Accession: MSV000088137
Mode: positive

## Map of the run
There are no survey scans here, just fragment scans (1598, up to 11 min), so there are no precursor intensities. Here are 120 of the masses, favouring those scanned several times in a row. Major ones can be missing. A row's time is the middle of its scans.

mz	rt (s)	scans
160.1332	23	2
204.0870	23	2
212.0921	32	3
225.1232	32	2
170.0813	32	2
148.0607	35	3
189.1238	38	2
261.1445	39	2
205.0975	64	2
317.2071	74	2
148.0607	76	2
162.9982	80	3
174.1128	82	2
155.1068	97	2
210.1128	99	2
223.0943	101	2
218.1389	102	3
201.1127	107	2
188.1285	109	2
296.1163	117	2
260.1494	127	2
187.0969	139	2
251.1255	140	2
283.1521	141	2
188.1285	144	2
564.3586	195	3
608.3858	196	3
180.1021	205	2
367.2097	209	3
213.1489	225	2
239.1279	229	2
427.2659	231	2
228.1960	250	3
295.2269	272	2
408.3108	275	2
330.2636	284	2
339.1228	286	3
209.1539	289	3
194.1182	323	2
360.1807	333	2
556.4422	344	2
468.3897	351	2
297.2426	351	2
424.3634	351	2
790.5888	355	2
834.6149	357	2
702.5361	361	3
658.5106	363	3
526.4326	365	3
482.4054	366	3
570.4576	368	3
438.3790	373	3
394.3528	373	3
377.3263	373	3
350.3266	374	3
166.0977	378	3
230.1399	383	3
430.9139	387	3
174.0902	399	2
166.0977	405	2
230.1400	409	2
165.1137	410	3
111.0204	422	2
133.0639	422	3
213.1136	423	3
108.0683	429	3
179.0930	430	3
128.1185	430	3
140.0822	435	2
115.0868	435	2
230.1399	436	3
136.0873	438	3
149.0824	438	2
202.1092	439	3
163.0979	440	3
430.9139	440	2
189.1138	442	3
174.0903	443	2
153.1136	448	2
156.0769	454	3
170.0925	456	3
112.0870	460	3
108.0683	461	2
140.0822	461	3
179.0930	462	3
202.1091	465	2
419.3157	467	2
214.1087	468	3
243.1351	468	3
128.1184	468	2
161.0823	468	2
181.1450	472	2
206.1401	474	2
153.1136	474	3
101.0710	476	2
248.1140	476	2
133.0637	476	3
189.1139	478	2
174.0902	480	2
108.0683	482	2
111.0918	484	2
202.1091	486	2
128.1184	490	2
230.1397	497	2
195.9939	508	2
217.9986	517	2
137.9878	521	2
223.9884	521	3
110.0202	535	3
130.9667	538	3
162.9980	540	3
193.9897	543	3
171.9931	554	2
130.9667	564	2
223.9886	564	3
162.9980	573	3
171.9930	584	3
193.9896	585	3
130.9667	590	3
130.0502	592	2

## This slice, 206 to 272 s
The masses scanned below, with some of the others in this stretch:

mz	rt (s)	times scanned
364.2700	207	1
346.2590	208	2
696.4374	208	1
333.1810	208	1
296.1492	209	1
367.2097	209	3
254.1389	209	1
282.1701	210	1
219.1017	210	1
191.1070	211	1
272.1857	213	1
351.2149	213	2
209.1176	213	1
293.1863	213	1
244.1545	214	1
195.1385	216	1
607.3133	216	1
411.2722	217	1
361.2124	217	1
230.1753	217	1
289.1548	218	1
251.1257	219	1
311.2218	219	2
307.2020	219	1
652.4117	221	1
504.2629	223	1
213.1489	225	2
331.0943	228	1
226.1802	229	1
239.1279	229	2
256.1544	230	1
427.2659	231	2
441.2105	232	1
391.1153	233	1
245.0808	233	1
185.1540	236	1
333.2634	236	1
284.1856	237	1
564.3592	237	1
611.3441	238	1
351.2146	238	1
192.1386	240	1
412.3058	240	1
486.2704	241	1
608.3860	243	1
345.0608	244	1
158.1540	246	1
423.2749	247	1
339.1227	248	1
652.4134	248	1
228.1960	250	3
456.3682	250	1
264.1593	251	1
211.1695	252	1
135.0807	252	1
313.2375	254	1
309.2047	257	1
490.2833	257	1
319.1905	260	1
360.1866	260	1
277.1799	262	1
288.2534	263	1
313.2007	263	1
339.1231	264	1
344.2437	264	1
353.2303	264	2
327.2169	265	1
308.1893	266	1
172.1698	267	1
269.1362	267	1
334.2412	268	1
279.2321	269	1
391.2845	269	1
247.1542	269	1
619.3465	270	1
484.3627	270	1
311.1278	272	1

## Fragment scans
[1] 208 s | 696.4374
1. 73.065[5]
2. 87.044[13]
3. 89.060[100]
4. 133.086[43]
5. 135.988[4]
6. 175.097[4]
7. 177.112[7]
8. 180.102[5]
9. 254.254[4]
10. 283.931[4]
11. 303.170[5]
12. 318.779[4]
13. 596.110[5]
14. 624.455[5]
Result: Likely HO-PEG15-OH, OCCOCCOCCOCCOCCOCCOCCOCCOCCOCCOCCOCCOCCOCCOCCO (C30H62O16, [M+NH4]+). Likely class: Organooxygen compounds.
Peak formulas, by exact mass:
  73.065 C4H9O+
  87.044 C4H7O2+
  89.060 C4H9O2+
  133.086 C6H13O3+
  175.097 C8H15O4+
  177.112 C8H17O4+
  180.102 C10H14NO2+
Candidates for C30H62O16 [M+NH4]+, with the chance of each:
  HO-PEG15-OH, OCCOCCOCCOCCOCCOCCOCCOCCOCCOCCOCCOCCOCCOCCOCCO, p=0.86
  none of these, p=0.14

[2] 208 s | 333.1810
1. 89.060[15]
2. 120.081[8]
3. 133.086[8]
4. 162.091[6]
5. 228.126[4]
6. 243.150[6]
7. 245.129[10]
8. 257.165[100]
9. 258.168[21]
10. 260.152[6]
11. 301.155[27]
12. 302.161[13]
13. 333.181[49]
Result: C18H25N2O4+; most likely C18H24N2O4 as [M+H]+. No structure assigned.
Peak formulas, by exact mass:
  120.081 C8H10N+
  162.091 C10H12NO+
  243.150 C15H19N2O+ (loss of C3H6O3)
  245.129 C14H17N2O2+ (loss of C4H8O2)
  257.165 C16H21N2O+ (loss of C2H4O3)
  301.155 C17H21N2O3+ (loss of CH4O)
  333.181 precursor

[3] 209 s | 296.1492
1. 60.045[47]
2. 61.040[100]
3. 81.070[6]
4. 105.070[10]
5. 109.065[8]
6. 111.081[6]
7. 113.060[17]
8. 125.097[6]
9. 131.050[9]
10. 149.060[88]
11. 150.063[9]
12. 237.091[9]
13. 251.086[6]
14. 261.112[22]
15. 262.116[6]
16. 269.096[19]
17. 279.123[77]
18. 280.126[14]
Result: The ion is C15H22NO5+. This scan alone may not settle the call.
Peak formulas, by exact mass:
  81.070 C6H9+
  105.070 C8H9+
  109.065 C7H9O+
  111.081 C7H11O+
  113.060 C6H9O2+
  125.097 C8H13O+
  131.050 C9H7O+
  149.060 C9H9O2+
  261.112 C15H17O4+ (loss of H2O + NH3)
  279.123 C15H19O5+ (loss of NH3)

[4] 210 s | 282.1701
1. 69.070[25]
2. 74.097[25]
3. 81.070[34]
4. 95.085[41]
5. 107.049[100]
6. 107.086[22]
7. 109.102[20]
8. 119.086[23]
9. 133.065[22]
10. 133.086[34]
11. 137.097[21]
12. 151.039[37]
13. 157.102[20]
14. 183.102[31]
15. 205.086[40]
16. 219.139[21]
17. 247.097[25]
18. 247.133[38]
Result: The ion is C15H24NO4+.
Peak formulas, by exact mass:
  69.070 C5H9+
  81.070 C6H9+
  95.085 C7H11+
  107.049 C7H7O+
  107.086 C8H11+
  109.102 C8H13+
  119.086 C9H11+
  133.065 C9H9O+
  137.097 C9H13O+
  151.039 C8H7O3+
  157.102 C12H13+
  183.102 C10H15O3+ (loss of C5H9NO)
  205.086 C12H13O3+
  219.139 C14H19O2+ (loss of CH5NO2)
  247.133 C15H19O3+ (loss of H2O + NH3)

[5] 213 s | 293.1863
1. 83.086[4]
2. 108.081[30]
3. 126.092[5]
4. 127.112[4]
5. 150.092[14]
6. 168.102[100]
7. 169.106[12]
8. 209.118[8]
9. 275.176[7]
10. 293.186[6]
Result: The ion is C16H25N2O3+.
Peak formulas, by exact mass:
  83.086 C6H11+
  108.081 C7H10N+
  126.092 C7H12NO+
  127.112 C8H15O+
  150.092 C9H12NO+
  168.102 C9H14NO2+
  209.118 C12H17O3+ (loss of C4H8N2)
  275.176 C16H23N2O2+ (loss of H2O)
  293.186 precursor

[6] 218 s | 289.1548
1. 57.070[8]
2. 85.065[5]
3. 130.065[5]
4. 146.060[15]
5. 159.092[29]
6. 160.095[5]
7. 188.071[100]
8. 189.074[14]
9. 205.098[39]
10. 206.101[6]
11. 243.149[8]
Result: C16H20N2O3, seen as [M+H]+. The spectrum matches Trp-C5:0, CCCCC(=O)NC(Cc1c[nH]c2ccccc12)C(=O)O (MSI level 2).
Peak formulas, by exact mass:
  57.070 C4H9+
  85.065 C5H9O+
  130.065 C9H8N+ indolylmethyl (quinolinium)
  146.060 C9H8NO+
  159.092 C10H11N2+ tryptophan immonium
  188.071 C11H10NO2+
  205.098 C11H13N2O2+ (loss of C5H8O)
  243.149 C15H19N2O+ (loss of CH2O2)

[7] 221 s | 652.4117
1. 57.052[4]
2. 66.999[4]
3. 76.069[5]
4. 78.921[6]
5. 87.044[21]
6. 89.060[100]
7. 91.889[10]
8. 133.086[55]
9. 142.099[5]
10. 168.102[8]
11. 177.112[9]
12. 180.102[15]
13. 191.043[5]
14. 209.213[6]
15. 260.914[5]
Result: Likely HO-PEG14-OH, OCCOCCOCCOCCOCCOCCOCCOCCOCCOCCOCCOCCOCCOCCO (C28H58O15, [M+NH4]+). Likely class: Organooxygen compounds.
Peak formulas, by exact mass:
  87.044 C4H7O2+
  89.060 C4H9O2+
  133.086 C6H13O3+
  168.102 C9H14NO2+
  177.112 C8H17O4+
  180.102 C10H14NO2+
Candidates for C28H58O15 [M+NH4]+, with the chance of each:
  HO-PEG14-OH, OCCOCCOCCOCCOCCOCCOCCOCCOCCOCCOCCOCCOCCOCCO, p=0.83
  none of these, p=0.17

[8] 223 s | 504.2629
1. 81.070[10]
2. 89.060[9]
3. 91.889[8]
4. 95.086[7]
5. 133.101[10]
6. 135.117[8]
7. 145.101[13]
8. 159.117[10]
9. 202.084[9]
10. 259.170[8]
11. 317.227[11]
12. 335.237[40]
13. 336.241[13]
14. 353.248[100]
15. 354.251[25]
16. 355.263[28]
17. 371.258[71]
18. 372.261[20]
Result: Ion formula probably C24H42NO8S+. The call may need more than this one scan.

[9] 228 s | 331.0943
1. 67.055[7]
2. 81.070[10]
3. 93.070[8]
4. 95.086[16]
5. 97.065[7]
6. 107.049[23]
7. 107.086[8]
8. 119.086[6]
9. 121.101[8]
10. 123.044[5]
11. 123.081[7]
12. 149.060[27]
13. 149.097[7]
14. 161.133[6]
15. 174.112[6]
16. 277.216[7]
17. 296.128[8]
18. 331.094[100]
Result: Ion formula probably C19H16NaO4+.
Peak formulas, by exact mass:
  67.055 C5H7+
  81.070 C6H9+
  93.070 C7H9+
  95.086 C7H11+
  97.065 C6H9O+
  107.049 C7H7O+
  107.086 C8H11+
  119.086 C9H11+
  123.044 C7H7O2+
  123.081 C8H11O+
  149.060 C9H9O2+
  331.094 precursor
Candidates for C19H16O4 [M+Na]+, with the chance of each:
  3-[(2,4-dimethoxyphenyl)methylidene]-5-phenylfuran-2-one, COc1ccc(C=C2C=C(c3ccccc3)OC2=O)c(OC)c1, p=0.09
  7-(3-oxobutan-2-yloxy)-4-phenylchromen-2-one, CC(=O)C(C)Oc1ccc2c(-c3ccccc3)cc(=O)oc2c1, p=0.06
  none of these, p=0.85

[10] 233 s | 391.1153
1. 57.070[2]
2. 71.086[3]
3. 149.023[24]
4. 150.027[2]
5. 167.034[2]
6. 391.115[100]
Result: C21H20NaO6+; most likely C21H20O6 as [M+Na]+. No structure assigned.
Peak formulas, by exact mass:
  57.070 C4H9+
  71.086 C5H11+
  149.023 C8H5O3+
  167.034 C8H7O4+
  391.115 precursor
Candidates for C21H20O6 [M+Na]+, with the chance of each:
  curcumin, COc1cc(C=CC(=O)CC(=O)C=Cc2ccc(O)c(OC)c2)ccc1O, p=0.18
  none of these, p=0.82

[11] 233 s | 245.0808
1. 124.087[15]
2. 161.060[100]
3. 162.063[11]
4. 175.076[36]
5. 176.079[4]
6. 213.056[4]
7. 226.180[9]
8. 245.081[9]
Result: The ion is C14H13O4+.
Peak formulas, by exact mass:
  161.060 C10H9O2+ (loss of C4H4O2)
  175.076 C11H11O2+ (loss of C3H2O2)
  213.056 C13H9O3+ (loss of CH4O)
  245.081 precursor
Candidates, with the chance of each:
  COc1cc(C=CC2CC(O)=CC(=O)O2)ccc1O as [M+H-H2O]+, p=0.07
  COc1ccc(C=Cc2cc(=O)cc(O)o2)cc1 as [M+H]+ (in silico), p=0.04
  none of these, p=0.89

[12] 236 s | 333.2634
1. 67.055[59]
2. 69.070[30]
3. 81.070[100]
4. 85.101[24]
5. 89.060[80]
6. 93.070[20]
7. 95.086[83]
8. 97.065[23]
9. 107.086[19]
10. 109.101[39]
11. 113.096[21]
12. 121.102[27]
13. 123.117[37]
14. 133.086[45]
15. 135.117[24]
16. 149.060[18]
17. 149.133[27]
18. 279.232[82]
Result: The ion is C18H37O5+. Likely class: Fatty Acyls.
Peak formulas, by exact mass:
  67.055 C5H7+
  69.070 C5H9+
  81.070 C6H9+
  85.101 C6H13+
  93.070 C7H9+
  95.086 C7H11+
  97.065 C6H9O+
  107.086 C8H11+
  109.101 C8H13+
  113.096 C7H13O+
  121.102 C9H13+
  123.117 C9H15+
  135.117 C10H15+
  149.133 C11H17+
  279.232 C18H31O2+ (loss of 3 H2O)

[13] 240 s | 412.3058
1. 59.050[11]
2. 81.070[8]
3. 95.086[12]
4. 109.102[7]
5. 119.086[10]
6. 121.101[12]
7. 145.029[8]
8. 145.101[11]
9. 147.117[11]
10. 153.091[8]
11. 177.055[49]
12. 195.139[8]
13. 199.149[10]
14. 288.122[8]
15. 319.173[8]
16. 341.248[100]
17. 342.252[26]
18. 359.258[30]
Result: C23H42NO5+; most likely C23H38O5 as [M+NH4]+. No structure assigned. Likely class: Steroids and steroid derivatives.
Peak formulas, by exact mass:
  59.050 C3H7O+
  81.070 C6H9+
  95.086 C7H11+
  109.102 C8H13+
  119.086 C9H11+
  121.101 C9H13+
  145.029 C9H5O2+
  145.101 C11H13+
  147.117 C11H15+
  153.091 C9H13O2+
  177.055 C10H9O3+
  195.139 C12H19O2+
  199.149 C15H19+
  341.248 C23H33O2+
  359.258 C23H35O3+ (loss of 2 H2O + NH3)
Candidates for C23H38O5 [M+NH4]+, with the chance of each:
  Norcholic acid, CC(CC(=O)O)C1CCC2C3C(O)CC4CC(O)CCC4(C)C3CC(O)C12C, p=0.09
  CC(CCC(=O)O)C1CCC2C1C(O)CC1C2C(O)CC2CC(O)CCC21C, p=0.08
  CC12CCC(O)CC1CC(O)C1C2CC(O)C2(C)C(CCCC(=O)O)CCC12, p=0.07
  CC(CCC(=O)O)C1CCC2C3C(O)CC4CC(O)CCC4C3CC(O)C12C, p=0.05
  none of these, p=0.71

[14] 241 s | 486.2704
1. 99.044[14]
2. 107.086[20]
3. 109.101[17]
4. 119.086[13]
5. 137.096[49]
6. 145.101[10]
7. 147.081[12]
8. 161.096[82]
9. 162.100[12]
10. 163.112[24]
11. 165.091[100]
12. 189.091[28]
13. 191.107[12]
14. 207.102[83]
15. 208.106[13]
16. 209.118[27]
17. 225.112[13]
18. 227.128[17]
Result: C24H40NO9+; most likely C24H36O9 as [M+NH4]+. No structure assigned.
Peak formulas, by exact mass:
  99.044 C5H7O2+
  107.086 C8H11+
  109.101 C8H13+
  119.086 C9H11+
  137.096 C9H13O+
  145.101 C11H13+
  147.081 C10H11O+
  161.096 C11H13O+
  163.112 C11H15O+
  165.091 C10H13O2+
  189.091 C12H13O2+
  191.107 C12H15O2+
  207.102 C12H15O3+
  209.118 C12H17O3+
  225.112 C12H17O4+
  227.128 C12H19O4+

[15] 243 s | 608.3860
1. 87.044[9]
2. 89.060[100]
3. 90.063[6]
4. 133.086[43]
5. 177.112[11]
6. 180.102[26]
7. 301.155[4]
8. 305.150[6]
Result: The ion is C26H58NO14+. Likely class: Organooxygen compounds.
Peak formulas, by exact mass:
  87.044 C4H7O2+
  89.060 C4H9O2+
  133.086 C6H13O3+
  177.112 C8H17O4+
  180.102 C10H14NO2+

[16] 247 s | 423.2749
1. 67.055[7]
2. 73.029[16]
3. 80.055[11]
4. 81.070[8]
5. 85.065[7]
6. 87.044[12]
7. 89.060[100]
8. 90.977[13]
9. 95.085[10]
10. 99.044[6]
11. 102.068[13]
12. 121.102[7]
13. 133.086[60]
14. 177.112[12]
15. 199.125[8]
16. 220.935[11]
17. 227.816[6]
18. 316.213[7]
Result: Ion formula probably C24H39O6+. This scan alone may not settle the call.
Peak formulas, by exact mass:
  67.055 C5H7+
  73.029 C3H5O2+
  81.070 C6H9+
  85.065 C5H9O+
  87.044 C4H7O2+
  95.085 C7H11+
  99.044 C5H7O2+
  121.102 C9H13+

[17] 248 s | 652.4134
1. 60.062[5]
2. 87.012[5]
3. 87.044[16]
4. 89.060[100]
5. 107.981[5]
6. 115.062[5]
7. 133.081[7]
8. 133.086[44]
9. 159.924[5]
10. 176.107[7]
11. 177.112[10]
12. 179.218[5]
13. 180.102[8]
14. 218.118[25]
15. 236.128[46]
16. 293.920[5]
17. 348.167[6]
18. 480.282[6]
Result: Ion formula probably C28H62NO15+.
Peak formulas, by exact mass:
  87.044 C4H7O2+
  89.060 C4H9O2+
  133.086 C6H13O3+
  176.107 C11H14NO+
  177.112 C8H17O4+
  180.102 C10H14NO2+
  218.118 C13H16NO2+
  236.128 C13H18NO3+
  348.167 C15H26NO8+

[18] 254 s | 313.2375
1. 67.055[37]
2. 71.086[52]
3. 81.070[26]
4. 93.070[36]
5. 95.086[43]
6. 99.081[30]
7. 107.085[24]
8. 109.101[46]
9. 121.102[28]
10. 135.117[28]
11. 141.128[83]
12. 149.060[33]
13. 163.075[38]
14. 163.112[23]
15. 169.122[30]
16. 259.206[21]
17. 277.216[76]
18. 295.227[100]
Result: Level 3: related to the [M+H-H2O]+ ion of 8-hydroxy-8-(3-octyloxiran-2-yl)octanoic acid, CCCCCCCCC1OC1C(O)CCCCCCC(=O)O, with +O (+15.9949 Da). That gives C18H33O4+. The scaffold is a hypothesis.
Peak formulas, by exact mass:
  67.055 C5H7+
  71.086 C5H11+
  81.070 C6H9+
  93.070 C7H9+
  95.086 C7H11+
  99.081 C6H11O+
  107.085 C8H11+
  109.101 C8H13+
  121.102 C9H13+
  135.117 C10H15+
  141.128 C9H17O+
  163.112 C11H15O+
  259.206 C18H27O+ (loss of 3 H2O)
  277.216 C18H29O2+ (loss of 2 H2O)
  295.227 C18H31O3+ (loss of H2O)

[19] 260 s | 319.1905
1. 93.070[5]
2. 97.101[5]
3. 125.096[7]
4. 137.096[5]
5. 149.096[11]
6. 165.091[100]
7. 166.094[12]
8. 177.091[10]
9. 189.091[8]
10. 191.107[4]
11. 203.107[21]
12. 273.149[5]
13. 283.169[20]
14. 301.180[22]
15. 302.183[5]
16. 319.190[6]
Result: The ion is C19H27O4+.
Peak formulas, by exact mass:
  93.070 C7H9+
  97.101 C7H13+
  125.096 C8H13O+
  137.096 C9H13O+
  149.096 C10H13O+
  165.091 C10H13O2+
  177.091 C11H13O2+
  189.091 C12H13O2+
  191.107 C12H15O2+
  203.107 C13H15O2+
  273.149 C17H21O3+ (loss of C2H6O)
  283.169 C19H23O2+ (loss of 2 H2O)
  301.180 C19H25O3+ (loss of H2O)
  319.190 precursor

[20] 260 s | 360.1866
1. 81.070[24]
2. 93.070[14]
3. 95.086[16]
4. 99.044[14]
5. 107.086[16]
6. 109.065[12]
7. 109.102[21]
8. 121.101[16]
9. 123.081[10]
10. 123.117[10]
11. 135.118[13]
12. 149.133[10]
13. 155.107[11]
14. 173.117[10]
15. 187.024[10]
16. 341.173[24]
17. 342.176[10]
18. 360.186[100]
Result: Ion formula probably C19H28NaO5+. The selected precursor is its M+1 isotope peak.

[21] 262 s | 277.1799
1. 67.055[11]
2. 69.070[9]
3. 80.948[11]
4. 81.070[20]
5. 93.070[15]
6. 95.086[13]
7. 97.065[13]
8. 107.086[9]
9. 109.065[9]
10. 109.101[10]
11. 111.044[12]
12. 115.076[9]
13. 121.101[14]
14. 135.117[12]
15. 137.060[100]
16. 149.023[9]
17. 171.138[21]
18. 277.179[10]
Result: The ion is C17H25O3+.
Peak formulas, by exact mass:
  67.055 C5H7+
  69.070 C5H9+
  81.070 C6H9+
  93.070 C7H9+
  95.086 C7H11+
  97.065 C6H9O+
  107.086 C8H11+
  109.065 C7H9O+
  109.101 C8H13+
  111.044 C6H7O2+
  115.076 C6H11O2+
  121.101 C9H13+
  135.117 C10H15+
  137.060 C8H9O2+
  149.023 C8H5O3+
  171.138 C10H19O2+
  277.179 precursor

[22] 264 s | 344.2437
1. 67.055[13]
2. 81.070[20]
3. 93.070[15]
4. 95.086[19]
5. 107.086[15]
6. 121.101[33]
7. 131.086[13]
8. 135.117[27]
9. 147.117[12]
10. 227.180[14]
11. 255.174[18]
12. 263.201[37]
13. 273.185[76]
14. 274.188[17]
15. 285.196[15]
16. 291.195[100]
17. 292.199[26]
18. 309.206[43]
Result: C18H34NO5+; most likely C18H30O5 as [M+NH4]+. No structure assigned.
Peak formulas, by exact mass:
  67.055 C5H7+
  81.070 C6H9+
  93.070 C7H9+
  95.086 C7H11+
  107.086 C8H11+
  121.101 C9H13+
  131.086 C10H11+
  135.117 C10H15+
  147.117 C11H15+
  227.180 C17H23+
  255.174 C18H23O+
  263.201 C17H27O2+
  273.185 C18H25O2+
  291.195 C18H27O3+ (loss of 2 H2O + NH3)
  309.206 C18H29O4+ (loss of H2O + NH3)

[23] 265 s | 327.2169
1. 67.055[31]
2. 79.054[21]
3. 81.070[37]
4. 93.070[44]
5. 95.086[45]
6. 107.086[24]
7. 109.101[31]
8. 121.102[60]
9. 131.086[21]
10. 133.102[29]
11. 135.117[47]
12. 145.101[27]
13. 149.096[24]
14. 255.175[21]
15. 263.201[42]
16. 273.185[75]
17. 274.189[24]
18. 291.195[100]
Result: Elutes with scan 22, and the two masses fit one molecule, C18H30O5, as [M+NH4]+ there and [M+H]+ here. So this ion is probably C18H31O5+.
Peak formulas, by exact mass:
  67.055 C5H7+
  79.054 C6H7+
  81.070 C6H9+
  93.070 C7H9+
  95.086 C7H11+
  107.086 C8H11+
  109.101 C8H13+
  121.102 C9H13+
  131.086 C10H11+
  133.102 C10H13+
  135.117 C10H15+
  145.101 C11H13+
  149.096 C10H13O+
  255.175 C18H23O+
  273.185 C18H25O2+ (loss of 3 H2O)
  291.195 C18H27O3+ (loss of 2 H2O)

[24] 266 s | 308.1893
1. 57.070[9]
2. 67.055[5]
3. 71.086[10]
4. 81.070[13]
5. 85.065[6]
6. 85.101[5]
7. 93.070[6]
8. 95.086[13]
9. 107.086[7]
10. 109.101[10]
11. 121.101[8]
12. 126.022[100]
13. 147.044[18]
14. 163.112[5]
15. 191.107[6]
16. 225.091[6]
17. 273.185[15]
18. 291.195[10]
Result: C14H30NO4S+; most likely C14H29NO4S as [M+H]+. No structure assigned. Likely class: Fatty Acyls.
Peak formulas, by exact mass:
  57.070 C4H9+
  67.055 C5H7+
  71.086 C5H11+
  81.070 C6H9+
  85.065 C5H9O+
  85.101 C6H13+
  93.070 C7H9+
  95.086 C7H11+
  107.086 C8H11+
  109.101 C8H13+
  121.101 C9H13+
  126.022 C2H8NO3S+
  163.112 C11H15O+
Candidates for C14H29NO4S [M+H]+, with the chance of each:
  Tau-C12:0, CCCCCCCCCCCC(=O)NCCS(=O)(=O)O, p=0.20
  none of these, p=0.80

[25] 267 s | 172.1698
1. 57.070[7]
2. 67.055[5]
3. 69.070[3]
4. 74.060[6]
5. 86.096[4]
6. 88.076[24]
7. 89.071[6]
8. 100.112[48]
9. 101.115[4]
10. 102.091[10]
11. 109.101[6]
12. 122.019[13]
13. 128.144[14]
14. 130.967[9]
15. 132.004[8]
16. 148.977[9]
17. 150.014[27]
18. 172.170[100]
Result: C10H22NO+; most likely C10H21NO as [M+H]+. No structure assigned.
Peak formulas, by exact mass:
  57.070 C4H9+
  67.055 C5H7+
  69.070 C5H9+
  74.060 C3H8NO+ (loss of C7H14)
  86.096 C5H12N+ (loss of C5H10O)
  88.076 C4H10NO+ (loss of C6H12)
  100.112 C6H14N+ (loss of C4H8O)
  102.091 C5H12NO+ (loss of C5H10)
  109.101 C8H13+
  128.144 C8H18N+ (loss of C2H4O)
  172.170 precursor
Candidates for C10H21NO [M+H]+, with the chance of each:
  N,N-Dimethyloctanamide, CCCCCCCC(=O)N(C)C, p=0.08
  N-pentylpentanamide, CCCCCNC(=O)CCCC, p=0.05
  Decanamide, CCCCCCCCCC(N)=O, p=0.05
  none of these, p=0.82

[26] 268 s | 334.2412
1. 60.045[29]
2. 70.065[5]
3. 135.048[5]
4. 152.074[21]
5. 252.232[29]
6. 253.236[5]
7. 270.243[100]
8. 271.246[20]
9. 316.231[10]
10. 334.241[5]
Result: C17H36NO3S+; most likely C17H35NO3S as [M+H]+. No structure assigned.
Peak formulas, by exact mass:
  60.045 C2H6NO+
  70.065 C4H8N+
  135.048 C5H11O2S+
  152.074 C5H14NO2S+
  252.232 C16H30NO+
  270.243 C16H32NO2+ (loss of CH4OS)
  316.231 C17H34NO2S+ (loss of H2O)
  334.241 precursor
Candidates for C17H35NO3S [M+H]+, with the chance of each:
  CCCCCCCCCCCC(=O)NC(CO)CCS(C)=O (in silico), p=0.19
  none of these, p=0.81

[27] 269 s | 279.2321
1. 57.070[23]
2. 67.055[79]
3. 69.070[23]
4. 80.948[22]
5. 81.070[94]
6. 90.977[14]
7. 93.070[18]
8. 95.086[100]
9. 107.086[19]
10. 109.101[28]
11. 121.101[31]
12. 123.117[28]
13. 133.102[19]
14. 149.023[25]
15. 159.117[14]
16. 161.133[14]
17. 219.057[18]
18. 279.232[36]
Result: The ion is C18H31O2+. Likely class: Fatty Acyls.
Peak formulas, by exact mass:
  57.070 C4H9+
  67.055 C5H7+
  69.070 C5H9+
  81.070 C6H9+
  93.070 C7H9+
  95.086 C7H11+
  107.086 C8H11+
  109.101 C8H13+
  121.101 C9H13+
  123.117 C9H15+
  133.102 C10H13+
  161.133 C12H17+
  279.232 precursor

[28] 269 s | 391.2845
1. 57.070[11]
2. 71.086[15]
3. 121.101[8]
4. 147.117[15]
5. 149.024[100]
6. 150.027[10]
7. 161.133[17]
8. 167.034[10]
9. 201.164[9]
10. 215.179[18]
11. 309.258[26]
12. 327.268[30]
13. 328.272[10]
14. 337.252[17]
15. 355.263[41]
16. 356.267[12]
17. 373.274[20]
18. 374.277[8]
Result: The ion is C24H39O4+. Likely class: Steroids and steroid derivatives.
Peak formulas, by exact mass:
  57.070 C4H9+
  71.086 C5H11+
  121.101 C9H13+
  147.117 C11H15+
  149.024 C8H5O3+
  161.133 C12H17+
  167.034 C8H7O4+
  201.164 C15H21+
  215.179 C16H23+
  309.258 C23H33+
  327.268 C23H35O+ (loss of CH2O2 + H2O)
  337.252 C24H33O+ (loss of 3 H2O)
  355.263 C24H35O2+ (loss of 2 H2O)
  373.274 C24H37O3+ (loss of H2O)

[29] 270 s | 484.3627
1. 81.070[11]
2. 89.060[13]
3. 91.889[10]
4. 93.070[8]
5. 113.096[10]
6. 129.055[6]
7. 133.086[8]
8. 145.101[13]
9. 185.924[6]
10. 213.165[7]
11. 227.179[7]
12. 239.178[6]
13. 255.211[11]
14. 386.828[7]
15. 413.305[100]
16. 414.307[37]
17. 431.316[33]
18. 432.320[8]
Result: C27H50NO6+; most likely C27H46O6 as [M+NH4]+. No structure assigned. Likely class: Steroids and steroid derivatives.
Peak formulas, by exact mass:
  81.070 C6H9+
  93.070 C7H9+
  113.096 C7H13O+
  129.055 C6H9O3+
  145.101 C11H13+
  213.165 C16H21+
  227.179 C17H23+
  255.211 C19H27+
  413.305 C27H41O3+
  431.316 C27H43O4+ (loss of 2 H2O + NH3)
Candidates for C27H46O6 [M+NH4]+, with the chance of each:
  CC(CCC(O)C(C)C(=O)O)C1CCC2C3C(O)CC4CC(O)CCC4(C)C3CC(O)C12C, p=0.13
  CC(CCCC(C)(O)C(=O)O)C1CCC2C3C(O)CC4CC(O)CCC4(C)C3CC(O)C12C, p=0.11
  CC(CCC(O)C(C)C(=O)O)C1C(O)CC2C3C(O)CC4CC(O)CCC4(C)C3CCC21C, p=0.03
  none of these, p=0.73

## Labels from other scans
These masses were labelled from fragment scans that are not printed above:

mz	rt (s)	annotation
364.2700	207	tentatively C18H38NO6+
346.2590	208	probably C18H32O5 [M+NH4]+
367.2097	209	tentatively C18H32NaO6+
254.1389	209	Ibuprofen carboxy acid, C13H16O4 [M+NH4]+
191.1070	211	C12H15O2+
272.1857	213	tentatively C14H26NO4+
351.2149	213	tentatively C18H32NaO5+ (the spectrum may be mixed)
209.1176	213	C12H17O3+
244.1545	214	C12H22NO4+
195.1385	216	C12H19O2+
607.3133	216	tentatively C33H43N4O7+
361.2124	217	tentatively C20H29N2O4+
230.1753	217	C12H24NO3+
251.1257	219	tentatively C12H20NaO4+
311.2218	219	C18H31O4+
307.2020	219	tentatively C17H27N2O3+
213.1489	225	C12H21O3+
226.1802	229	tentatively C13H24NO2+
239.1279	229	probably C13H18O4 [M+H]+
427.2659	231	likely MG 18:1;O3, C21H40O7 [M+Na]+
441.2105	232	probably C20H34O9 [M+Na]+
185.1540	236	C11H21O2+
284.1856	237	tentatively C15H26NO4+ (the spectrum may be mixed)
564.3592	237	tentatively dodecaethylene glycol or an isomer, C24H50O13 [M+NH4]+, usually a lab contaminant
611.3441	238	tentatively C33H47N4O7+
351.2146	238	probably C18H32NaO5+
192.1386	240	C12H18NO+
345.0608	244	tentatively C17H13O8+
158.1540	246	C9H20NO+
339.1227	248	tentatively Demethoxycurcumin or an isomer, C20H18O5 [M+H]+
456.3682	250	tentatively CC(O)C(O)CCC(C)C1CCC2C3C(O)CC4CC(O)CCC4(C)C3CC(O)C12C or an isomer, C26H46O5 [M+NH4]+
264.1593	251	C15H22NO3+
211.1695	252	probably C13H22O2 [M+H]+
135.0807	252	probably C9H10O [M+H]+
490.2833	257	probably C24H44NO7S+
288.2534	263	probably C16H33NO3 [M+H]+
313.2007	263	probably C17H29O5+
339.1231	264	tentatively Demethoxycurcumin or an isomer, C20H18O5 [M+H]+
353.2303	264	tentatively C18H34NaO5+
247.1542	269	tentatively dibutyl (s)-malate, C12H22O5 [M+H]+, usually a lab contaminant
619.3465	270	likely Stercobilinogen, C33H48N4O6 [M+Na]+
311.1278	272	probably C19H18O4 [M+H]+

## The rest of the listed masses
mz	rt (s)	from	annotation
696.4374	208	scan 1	likely HO-PEG15-OH, C30H62O16 [M+NH4]+, usually a lab contaminant
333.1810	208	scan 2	probably C18H24N2O4 [M+H]+
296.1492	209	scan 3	probably C15H22NO5+
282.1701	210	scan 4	C15H24NO4+
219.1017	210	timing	probably [M+H-H2O]+ of the molecule that gives 254.1389 (Ibuprofen carboxy acid)
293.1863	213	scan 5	C16H25N2O3+
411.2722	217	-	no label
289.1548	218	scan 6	putatively Trp-C5:0, C16H20N2O3 [M+H]+
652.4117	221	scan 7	likely HO-PEG14-OH, C28H58O15 [M+NH4]+, usually a lab contaminant
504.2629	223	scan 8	tentatively C24H42NO8S+
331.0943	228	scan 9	tentatively C19H16NaO4+
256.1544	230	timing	probably [M+NH4]+ of the molecule that gives 239.1279 (C13H18O4)
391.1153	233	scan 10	probably C21H20O6 [M+Na]+
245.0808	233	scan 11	C14H13O4+
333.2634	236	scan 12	C18H37O5+
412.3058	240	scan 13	probably C23H38O5 [M+NH4]+
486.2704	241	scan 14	probably C24H36O9 [M+NH4]+
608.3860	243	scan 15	C26H58NO14+
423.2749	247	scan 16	tentatively C24H39O6+
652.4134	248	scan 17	tentatively C28H62NO15+
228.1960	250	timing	probably [M+NH4]+ of the molecule that gives 211.1695 (C13H22O2)
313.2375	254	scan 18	C18H33O4+
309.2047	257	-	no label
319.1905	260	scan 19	C19H27O4+
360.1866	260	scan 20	perhaps an isotope peak of C19H28NaO5+
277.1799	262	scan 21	C17H25O3+
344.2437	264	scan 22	probably C18H30O5 [M+NH4]+
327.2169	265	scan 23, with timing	probably [M+H]+ of the molecule that gives 344.2437 (C18H30O5)
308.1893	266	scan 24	probably C14H29NO4S [M+H]+
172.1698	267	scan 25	probably C10H21NO [M+H]+
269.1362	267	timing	probably [M+Na]+ of the molecule that gives 247.1542 (tentatively dibutyl (s)-malate), usually a lab contaminant
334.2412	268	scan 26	probably C17H35NO3S [M+H]+
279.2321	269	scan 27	C18H31O2+
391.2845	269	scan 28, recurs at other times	C24H39O4+ (perhaps background, or a peak's tail)
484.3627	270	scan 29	probably C27H46O6 [M+NH4]+

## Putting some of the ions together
- At 209 s, 2 masses probably come from one molecule, Ibuprofen carboxy acid (C13H16O4): 254.1389 [M+NH4]+ and 219.1017 [M+H-H2O]+.
- At 229 s, 2 masses probably come from one molecule, C13H18O4: 239.1279 [M+H]+ and 256.1544 [M+NH4]+.
- At 252 s, 2 masses probably come from one molecule, C13H22O2: 211.1695 [M+H]+ and 228.1960 [M+NH4]+.
- At 264 s, 2 masses probably come from one molecule, C18H30O5: 344.2437 [M+NH4]+ and 327.2169 [M+H]+.
- At 269 s, 2 masses probably come from one molecule, tentatively dibutyl (s)-malate (C12H22O5), usually a lab contaminant: 247.1542 [M+H]+ and 269.1362 [M+Na]+.